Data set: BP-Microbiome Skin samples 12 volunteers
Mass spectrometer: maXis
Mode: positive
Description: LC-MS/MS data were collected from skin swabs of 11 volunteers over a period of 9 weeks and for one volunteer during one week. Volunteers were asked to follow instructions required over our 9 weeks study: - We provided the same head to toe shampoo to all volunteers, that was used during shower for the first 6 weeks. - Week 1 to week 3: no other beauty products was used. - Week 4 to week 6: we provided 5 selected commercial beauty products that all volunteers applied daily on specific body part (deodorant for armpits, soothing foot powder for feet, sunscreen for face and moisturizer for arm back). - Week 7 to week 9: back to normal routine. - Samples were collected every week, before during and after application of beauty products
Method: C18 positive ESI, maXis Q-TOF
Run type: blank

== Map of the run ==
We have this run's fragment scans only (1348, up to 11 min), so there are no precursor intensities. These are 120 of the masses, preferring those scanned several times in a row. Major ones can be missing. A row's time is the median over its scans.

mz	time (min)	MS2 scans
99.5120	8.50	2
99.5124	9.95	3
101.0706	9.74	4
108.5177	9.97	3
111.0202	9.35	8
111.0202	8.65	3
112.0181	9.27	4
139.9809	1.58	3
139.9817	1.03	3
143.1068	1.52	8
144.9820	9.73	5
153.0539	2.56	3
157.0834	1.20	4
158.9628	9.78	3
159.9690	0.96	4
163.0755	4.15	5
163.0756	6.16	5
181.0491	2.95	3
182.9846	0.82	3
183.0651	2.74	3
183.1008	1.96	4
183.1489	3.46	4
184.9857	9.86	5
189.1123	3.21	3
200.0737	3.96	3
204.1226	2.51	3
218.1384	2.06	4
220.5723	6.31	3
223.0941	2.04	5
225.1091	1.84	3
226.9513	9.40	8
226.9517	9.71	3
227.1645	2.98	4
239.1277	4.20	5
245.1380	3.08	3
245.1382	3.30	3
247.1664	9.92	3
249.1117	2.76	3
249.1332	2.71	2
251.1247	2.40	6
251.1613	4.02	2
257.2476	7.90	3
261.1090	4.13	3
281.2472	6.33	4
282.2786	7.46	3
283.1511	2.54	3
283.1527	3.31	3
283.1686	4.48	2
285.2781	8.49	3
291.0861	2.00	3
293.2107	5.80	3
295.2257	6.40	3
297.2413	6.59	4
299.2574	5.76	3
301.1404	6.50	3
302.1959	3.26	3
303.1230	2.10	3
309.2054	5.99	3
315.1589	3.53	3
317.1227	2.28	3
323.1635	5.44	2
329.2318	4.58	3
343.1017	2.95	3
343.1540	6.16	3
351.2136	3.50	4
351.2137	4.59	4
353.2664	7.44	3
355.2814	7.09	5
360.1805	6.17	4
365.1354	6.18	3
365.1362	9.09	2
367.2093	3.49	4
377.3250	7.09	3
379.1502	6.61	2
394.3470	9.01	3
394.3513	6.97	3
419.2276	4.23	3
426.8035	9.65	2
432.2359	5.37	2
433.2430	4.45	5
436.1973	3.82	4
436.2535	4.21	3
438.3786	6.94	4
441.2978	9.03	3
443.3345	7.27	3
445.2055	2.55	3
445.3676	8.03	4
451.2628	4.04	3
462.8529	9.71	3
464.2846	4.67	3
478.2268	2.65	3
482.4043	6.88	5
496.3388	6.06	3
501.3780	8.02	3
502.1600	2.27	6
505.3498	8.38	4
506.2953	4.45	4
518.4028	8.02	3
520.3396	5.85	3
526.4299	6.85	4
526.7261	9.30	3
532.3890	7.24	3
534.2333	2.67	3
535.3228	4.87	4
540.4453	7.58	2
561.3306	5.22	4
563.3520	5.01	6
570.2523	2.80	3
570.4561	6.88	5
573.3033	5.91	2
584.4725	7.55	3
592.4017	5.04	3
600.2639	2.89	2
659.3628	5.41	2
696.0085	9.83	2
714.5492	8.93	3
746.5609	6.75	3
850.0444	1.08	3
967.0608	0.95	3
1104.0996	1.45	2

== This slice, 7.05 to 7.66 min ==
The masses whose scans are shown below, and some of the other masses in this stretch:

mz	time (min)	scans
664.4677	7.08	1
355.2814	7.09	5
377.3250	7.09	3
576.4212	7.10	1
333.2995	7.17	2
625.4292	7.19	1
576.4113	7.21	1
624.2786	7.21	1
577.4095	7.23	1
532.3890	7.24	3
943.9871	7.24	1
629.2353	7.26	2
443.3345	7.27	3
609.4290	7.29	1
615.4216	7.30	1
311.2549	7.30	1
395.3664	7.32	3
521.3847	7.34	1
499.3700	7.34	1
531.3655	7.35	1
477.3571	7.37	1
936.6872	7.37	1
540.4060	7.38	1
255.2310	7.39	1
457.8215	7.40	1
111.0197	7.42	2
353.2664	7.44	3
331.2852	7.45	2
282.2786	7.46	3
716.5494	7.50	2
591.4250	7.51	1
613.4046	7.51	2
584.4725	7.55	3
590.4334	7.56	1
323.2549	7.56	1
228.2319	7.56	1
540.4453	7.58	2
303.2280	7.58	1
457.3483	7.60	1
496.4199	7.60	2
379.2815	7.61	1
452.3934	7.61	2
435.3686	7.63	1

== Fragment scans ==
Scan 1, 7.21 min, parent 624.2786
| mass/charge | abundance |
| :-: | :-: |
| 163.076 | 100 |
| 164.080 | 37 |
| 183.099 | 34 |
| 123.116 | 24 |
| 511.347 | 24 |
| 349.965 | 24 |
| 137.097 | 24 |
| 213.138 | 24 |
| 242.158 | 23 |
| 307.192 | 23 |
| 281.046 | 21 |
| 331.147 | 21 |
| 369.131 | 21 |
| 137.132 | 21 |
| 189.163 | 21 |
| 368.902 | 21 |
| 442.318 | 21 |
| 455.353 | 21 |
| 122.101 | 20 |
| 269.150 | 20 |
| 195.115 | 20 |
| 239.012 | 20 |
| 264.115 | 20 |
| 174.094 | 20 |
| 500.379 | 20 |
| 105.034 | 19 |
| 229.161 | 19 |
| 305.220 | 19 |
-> Low-mass fragments fit 137.132 C10H17+, 137.097 C9H13O+.

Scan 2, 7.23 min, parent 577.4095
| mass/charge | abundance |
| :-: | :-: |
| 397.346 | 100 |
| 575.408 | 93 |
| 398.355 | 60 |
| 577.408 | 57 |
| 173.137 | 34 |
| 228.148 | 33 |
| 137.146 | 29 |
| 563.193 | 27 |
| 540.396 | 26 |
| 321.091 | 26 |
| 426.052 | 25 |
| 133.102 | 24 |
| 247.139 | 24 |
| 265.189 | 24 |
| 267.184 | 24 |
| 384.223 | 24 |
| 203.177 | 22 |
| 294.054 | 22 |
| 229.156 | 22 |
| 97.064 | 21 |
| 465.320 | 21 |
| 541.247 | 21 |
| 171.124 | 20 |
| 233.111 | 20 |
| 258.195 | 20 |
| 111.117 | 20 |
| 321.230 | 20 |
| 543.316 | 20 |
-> Ion formula probably C34H57O7+. Some main peaks are unassigned, so the spectrum may be mixed.

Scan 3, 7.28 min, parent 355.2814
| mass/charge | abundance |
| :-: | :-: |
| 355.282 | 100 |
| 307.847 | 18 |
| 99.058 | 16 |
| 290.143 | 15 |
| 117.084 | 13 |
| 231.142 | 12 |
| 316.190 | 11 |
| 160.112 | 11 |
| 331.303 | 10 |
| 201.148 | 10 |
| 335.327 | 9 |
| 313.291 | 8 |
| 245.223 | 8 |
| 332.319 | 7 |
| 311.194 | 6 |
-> Ion formula probably C21H39O4+. A better scan would help confirm this. Some main peaks are unassigned, so the spectrum may be mixed.

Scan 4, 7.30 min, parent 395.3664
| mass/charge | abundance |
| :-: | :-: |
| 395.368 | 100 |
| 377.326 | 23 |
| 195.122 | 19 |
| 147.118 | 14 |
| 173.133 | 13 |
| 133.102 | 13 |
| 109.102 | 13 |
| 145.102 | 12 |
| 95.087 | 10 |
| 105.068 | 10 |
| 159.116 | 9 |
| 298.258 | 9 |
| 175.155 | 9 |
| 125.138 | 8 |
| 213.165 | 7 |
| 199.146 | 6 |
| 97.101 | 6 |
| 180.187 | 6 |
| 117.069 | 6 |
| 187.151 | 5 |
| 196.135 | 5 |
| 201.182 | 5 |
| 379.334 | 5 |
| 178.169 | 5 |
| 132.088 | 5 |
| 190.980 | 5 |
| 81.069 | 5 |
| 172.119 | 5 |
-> Ion formula probably C29H47+.

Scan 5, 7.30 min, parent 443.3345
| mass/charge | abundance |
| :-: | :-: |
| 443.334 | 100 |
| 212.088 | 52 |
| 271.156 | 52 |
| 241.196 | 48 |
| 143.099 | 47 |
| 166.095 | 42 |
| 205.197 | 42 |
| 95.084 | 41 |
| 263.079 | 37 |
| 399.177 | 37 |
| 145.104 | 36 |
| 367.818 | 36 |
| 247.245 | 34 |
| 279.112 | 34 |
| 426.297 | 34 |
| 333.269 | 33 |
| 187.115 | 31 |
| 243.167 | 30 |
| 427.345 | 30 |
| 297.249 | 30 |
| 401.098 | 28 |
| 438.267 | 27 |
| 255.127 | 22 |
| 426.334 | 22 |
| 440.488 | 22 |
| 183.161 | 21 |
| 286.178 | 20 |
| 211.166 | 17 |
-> Ion formula probably C23H48NaO6+. This ion alone may not settle the call. Some main peaks are unassigned, so the spectrum may be mixed.

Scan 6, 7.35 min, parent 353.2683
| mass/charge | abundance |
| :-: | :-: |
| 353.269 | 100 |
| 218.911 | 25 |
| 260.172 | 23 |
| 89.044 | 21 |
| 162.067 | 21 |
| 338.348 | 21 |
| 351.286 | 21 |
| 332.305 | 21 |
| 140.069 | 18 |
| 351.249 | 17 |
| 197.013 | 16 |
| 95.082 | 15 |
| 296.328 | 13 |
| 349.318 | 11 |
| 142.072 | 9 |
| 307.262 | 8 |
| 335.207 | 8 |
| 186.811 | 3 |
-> Ion formula probably C19H38NaO4+. This ion alone may not settle the call. Some main peaks are unassigned, so the spectrum may be mixed.

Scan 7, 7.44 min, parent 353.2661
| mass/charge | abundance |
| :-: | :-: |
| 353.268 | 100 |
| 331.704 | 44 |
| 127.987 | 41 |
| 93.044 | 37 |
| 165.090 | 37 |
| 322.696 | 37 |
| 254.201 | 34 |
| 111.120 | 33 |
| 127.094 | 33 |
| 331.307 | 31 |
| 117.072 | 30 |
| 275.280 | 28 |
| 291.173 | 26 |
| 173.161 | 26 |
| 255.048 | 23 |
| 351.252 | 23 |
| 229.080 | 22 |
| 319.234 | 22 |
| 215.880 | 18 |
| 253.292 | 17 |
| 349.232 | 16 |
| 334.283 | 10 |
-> Composition C19H38NaO4+; not identified further. This ion alone may not settle the call. Some main peaks are unassigned, so the spectrum may be mixed.

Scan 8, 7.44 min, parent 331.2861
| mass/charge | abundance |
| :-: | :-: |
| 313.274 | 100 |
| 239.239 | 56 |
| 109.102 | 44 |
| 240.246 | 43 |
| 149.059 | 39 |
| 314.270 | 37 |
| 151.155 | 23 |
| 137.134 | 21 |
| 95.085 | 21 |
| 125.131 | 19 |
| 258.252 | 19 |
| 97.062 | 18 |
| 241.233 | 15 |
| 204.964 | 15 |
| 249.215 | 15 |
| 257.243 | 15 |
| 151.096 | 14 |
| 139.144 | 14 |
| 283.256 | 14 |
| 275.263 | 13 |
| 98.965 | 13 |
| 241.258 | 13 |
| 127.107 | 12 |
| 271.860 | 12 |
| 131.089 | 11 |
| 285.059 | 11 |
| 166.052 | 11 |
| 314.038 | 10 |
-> C19H39O4+; most likely C19H38O4 as [M+H]+. No structure assigned.

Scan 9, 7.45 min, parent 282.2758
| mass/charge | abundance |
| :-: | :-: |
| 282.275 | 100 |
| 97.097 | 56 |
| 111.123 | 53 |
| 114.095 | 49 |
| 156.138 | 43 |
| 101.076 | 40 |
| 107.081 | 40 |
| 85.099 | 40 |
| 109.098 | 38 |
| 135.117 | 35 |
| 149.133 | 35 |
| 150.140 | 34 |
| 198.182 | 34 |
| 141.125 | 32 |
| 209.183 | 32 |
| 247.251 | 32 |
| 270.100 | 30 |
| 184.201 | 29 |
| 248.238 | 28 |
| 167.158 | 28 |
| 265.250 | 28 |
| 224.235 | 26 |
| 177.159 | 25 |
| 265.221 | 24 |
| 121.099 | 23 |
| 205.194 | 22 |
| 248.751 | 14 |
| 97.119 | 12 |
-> Mass differences fit NH3 to 265.250.

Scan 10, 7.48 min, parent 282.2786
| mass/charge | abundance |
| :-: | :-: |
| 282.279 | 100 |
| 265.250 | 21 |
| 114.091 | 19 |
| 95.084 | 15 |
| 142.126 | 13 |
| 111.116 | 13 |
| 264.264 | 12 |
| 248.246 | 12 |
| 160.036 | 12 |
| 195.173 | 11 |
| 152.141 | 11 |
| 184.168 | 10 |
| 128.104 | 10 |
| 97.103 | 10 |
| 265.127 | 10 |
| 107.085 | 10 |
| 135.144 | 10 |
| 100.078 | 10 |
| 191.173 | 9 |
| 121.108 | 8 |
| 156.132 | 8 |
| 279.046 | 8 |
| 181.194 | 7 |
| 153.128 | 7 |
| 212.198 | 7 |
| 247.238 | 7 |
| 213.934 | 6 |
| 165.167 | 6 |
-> Probably FA 18:1 amide, C18H35NO, as [M+H]+.

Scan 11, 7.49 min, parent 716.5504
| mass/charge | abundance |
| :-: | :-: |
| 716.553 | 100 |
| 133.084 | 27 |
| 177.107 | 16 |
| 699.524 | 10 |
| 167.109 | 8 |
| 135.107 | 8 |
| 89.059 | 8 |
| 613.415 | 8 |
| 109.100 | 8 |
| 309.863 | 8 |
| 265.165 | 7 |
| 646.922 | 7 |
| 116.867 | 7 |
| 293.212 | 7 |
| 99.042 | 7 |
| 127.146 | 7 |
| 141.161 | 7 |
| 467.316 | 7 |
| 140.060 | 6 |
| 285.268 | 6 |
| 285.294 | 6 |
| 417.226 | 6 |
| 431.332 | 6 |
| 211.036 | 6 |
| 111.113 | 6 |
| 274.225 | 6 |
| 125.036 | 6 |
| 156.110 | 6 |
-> Ion formula probably C36H78NO12+. A better scan would help confirm this.

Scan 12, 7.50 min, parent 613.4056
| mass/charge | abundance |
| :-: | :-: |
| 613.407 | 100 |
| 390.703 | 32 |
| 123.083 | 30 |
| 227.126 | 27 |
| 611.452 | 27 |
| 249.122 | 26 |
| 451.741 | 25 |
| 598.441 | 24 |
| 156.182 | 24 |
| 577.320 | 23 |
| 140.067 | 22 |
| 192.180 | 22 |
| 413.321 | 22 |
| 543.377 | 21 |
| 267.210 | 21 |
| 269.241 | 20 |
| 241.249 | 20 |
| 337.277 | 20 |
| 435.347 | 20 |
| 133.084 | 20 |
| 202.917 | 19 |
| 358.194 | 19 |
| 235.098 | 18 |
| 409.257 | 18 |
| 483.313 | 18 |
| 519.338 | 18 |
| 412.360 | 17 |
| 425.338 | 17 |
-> Ion formula probably C35H58NaO7+. This ion alone may not settle the call. Some main peaks are unassigned, so the spectrum may be mixed.

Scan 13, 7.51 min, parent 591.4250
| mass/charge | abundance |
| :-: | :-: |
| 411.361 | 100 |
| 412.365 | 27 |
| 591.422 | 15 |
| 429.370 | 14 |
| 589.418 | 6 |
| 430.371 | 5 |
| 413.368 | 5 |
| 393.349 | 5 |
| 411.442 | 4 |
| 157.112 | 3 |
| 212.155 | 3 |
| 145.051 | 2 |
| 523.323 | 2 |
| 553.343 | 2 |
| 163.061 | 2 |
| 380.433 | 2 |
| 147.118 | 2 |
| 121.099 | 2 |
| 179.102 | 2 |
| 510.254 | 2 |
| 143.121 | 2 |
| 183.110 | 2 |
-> [M+H]+ of C35H58O7; a weak lead is CCC(CCC(C)C1CCC2C3C(=O)C=C4CC(OC5OC(CO)C(O)C(O)C5O)CCC4(C)C3CCC12C)C(C)C or something close to it. Likely class: Steroids and steroid derivatives.
Assigned peaks:
393.349 C29H45+
411.361 C29H47O+
429.370 C29H49O2+

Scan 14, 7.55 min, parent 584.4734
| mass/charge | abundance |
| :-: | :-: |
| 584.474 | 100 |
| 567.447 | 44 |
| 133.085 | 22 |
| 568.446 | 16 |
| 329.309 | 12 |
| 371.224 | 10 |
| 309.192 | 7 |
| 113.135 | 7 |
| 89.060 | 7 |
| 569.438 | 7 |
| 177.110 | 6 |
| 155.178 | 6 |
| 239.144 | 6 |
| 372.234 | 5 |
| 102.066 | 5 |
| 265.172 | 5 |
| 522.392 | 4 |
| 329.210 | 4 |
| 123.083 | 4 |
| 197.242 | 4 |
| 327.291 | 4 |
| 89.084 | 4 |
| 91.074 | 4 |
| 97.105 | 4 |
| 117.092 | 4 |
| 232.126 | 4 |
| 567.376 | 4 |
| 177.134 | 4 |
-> Ion formula probably C30H66NO9+.
Assigned peaks:
89.060 C4H9O2+
91.074 C4H11O2+
117.092 C6H13O2+
133.085 C6H13O3+
155.178 C11H23+
239.144 C17H19O+
309.192 C14H29O7+
371.224 C16H35O9+
567.447 C30H63O9+ (NH3 lost)
568.446 C29H62NO9+ (CH4 lost)
584.474 precursor

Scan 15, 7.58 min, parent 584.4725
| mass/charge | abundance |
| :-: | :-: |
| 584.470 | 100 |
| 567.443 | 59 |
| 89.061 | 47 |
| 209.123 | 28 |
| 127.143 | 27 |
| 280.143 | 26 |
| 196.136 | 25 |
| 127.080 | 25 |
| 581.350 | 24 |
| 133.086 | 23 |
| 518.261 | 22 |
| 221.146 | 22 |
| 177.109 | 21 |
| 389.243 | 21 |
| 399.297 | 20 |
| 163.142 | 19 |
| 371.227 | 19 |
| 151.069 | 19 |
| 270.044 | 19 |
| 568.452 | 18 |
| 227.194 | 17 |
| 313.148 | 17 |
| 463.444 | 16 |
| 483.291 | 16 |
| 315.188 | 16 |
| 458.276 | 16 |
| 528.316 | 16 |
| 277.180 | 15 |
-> Ion formula probably C30H66NO9+. A better scan would help confirm this.

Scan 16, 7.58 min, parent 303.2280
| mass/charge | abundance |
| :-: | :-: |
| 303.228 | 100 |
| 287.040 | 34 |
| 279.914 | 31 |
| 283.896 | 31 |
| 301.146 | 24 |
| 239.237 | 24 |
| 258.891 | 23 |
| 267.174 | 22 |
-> Composition C18H32NaO2+; not identified further. This ion alone may not settle the call.

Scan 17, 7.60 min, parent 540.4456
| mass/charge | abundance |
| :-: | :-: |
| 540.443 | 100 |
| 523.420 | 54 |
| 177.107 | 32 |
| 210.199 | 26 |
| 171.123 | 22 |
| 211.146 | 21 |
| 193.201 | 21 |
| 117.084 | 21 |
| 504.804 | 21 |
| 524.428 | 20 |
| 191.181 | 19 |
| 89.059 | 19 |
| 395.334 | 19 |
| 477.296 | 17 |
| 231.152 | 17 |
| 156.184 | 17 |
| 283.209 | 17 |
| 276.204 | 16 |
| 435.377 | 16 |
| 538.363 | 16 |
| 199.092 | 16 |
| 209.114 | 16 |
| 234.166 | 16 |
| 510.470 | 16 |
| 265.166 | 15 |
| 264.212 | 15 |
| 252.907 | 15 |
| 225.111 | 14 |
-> Composition C28H62NO8+; not identified further. A better scan would help confirm this.

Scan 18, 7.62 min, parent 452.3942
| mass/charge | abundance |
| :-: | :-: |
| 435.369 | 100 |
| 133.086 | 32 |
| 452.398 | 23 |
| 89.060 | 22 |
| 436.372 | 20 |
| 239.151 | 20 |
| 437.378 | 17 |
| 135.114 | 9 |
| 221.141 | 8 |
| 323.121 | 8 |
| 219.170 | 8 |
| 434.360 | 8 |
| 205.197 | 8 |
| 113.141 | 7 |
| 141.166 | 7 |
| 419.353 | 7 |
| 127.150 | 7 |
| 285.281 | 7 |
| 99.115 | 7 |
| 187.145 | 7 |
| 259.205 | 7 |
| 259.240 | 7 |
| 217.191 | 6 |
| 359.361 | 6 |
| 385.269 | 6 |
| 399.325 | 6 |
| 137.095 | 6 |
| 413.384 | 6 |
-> C24H54NO6+; most likely C24H50O6 as [M+NH4]+. No structure assigned. Likely class: Organooxygen compounds. A better scan would help confirm this.
Assigned peaks:
99.115 C7H15+
137.095 C9H13O+
435.369 C24H51O6+ (NH3 lost)
452.398 precursor
Structure candidates for C24H50O6 [M+NH4]+, most likely first:
CCCCCCCCCCCCCCOCCOCCOCCOCCOCCO (0.47)
other (0.53)

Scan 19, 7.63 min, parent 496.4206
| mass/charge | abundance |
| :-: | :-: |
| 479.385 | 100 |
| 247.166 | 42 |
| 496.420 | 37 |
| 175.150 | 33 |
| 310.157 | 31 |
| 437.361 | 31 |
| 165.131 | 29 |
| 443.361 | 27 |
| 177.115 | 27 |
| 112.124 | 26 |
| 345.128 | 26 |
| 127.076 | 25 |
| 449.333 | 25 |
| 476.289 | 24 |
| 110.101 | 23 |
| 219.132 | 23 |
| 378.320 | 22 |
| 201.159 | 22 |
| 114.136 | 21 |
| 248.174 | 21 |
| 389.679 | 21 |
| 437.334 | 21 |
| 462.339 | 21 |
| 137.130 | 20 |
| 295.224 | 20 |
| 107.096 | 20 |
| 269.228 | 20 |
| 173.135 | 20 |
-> Ion formula probably C26H58NO7+. A better scan would help confirm this. Some main peaks are unassigned, so the spectrum may be mixed.

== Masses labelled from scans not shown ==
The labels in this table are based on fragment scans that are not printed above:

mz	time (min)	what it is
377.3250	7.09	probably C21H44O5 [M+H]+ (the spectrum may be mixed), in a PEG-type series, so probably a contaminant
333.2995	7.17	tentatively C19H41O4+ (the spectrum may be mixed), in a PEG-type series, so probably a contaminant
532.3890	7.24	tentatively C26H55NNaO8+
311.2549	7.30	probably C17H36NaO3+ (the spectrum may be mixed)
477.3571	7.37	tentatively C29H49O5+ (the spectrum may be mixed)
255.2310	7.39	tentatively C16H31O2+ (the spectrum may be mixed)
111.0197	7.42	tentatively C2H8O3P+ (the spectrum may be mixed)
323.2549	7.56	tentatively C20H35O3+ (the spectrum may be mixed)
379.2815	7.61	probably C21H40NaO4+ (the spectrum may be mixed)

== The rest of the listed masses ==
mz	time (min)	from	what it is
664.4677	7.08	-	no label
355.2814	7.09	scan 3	tentatively C21H39O4+ (the spectrum may be mixed)
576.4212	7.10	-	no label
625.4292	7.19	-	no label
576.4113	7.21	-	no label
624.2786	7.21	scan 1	no label
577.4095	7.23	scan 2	tentatively C34H57O7+ (the spectrum may be mixed)
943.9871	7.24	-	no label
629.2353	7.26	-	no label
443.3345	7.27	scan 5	tentatively C23H48NaO6+ (the spectrum may be mixed)
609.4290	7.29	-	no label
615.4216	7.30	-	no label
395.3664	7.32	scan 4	tentatively C29H47+
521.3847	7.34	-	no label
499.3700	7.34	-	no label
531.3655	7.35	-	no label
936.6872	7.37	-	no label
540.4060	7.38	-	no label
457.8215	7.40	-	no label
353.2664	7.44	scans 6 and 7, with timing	probably [M+Na]+ of the molecule that gives 331.2852 (C19H38O4)
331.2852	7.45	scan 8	probably C19H38O4 [M+H]+
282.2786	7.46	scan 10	likely FA 18:1 amide, C18H35NO [M+H]+, usually a lab contaminant
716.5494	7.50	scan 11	tentatively C36H78NO12+, in a PEG-type series, so probably a contaminant
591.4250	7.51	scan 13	tentatively CCC(CCC(C)C1CCC2C3C(=O)C=C4CC(OC5OC(CO)C(O)C(O)C5O)CCC4(C)C3CCC12C)C(C)C or an isomer, C35H58O7 [M+H]+
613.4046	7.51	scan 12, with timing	probably [M+Na]+ of the molecule that gives 591.4250 (C35H58O7)
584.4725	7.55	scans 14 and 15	tentatively C30H66NO9+, in a PEG-type series, so probably a contaminant
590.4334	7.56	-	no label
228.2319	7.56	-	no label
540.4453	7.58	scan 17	probably C28H62NO8+, in a PEG-type series, so probably a contaminant
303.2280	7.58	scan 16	probably C18H32NaO2+
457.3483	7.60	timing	probably [M+Na]+ of the molecule that gives 452.3934 (C24H50O6), in a PEG-type series, so probably a contaminant
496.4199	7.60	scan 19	tentatively C26H58NO7+ (the spectrum may be mixed), in a PEG-type series, so probably a contaminant
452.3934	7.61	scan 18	probably C24H50O6 [M+NH4]+, in a PEG-type series, so probably a contaminant
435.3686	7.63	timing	probably [M+H]+ of the molecule that gives 452.3934 (C24H50O6), in a PEG-type series, so probably a contaminant

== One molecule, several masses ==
- At 7.45 min, 2 masses probably come from one molecule, C19H38O4: 331.2852 [M+H]+ and 353.2664 [M+Na]+.
- At 7.51 min, 2 masses probably come from one molecule, tentatively CCC(CCC(C)C1CCC2C3C(=O)C=C4CC(OC5OC(CO)C(O)C(O)C5O)CCC4(C)C3CCC12C)C(C)C or an isomer (C35H58O7): 591.4250 [M+H]+ and 613.4046 [M+Na]+.
- At 7.61 min, 3 masses probably come from one molecule, C24H50O6, in a PEG-type series, so probably a contaminant: 452.3934 [M+NH4]+, 435.3686 [M+H]+ and 457.3483 [M+Na]+.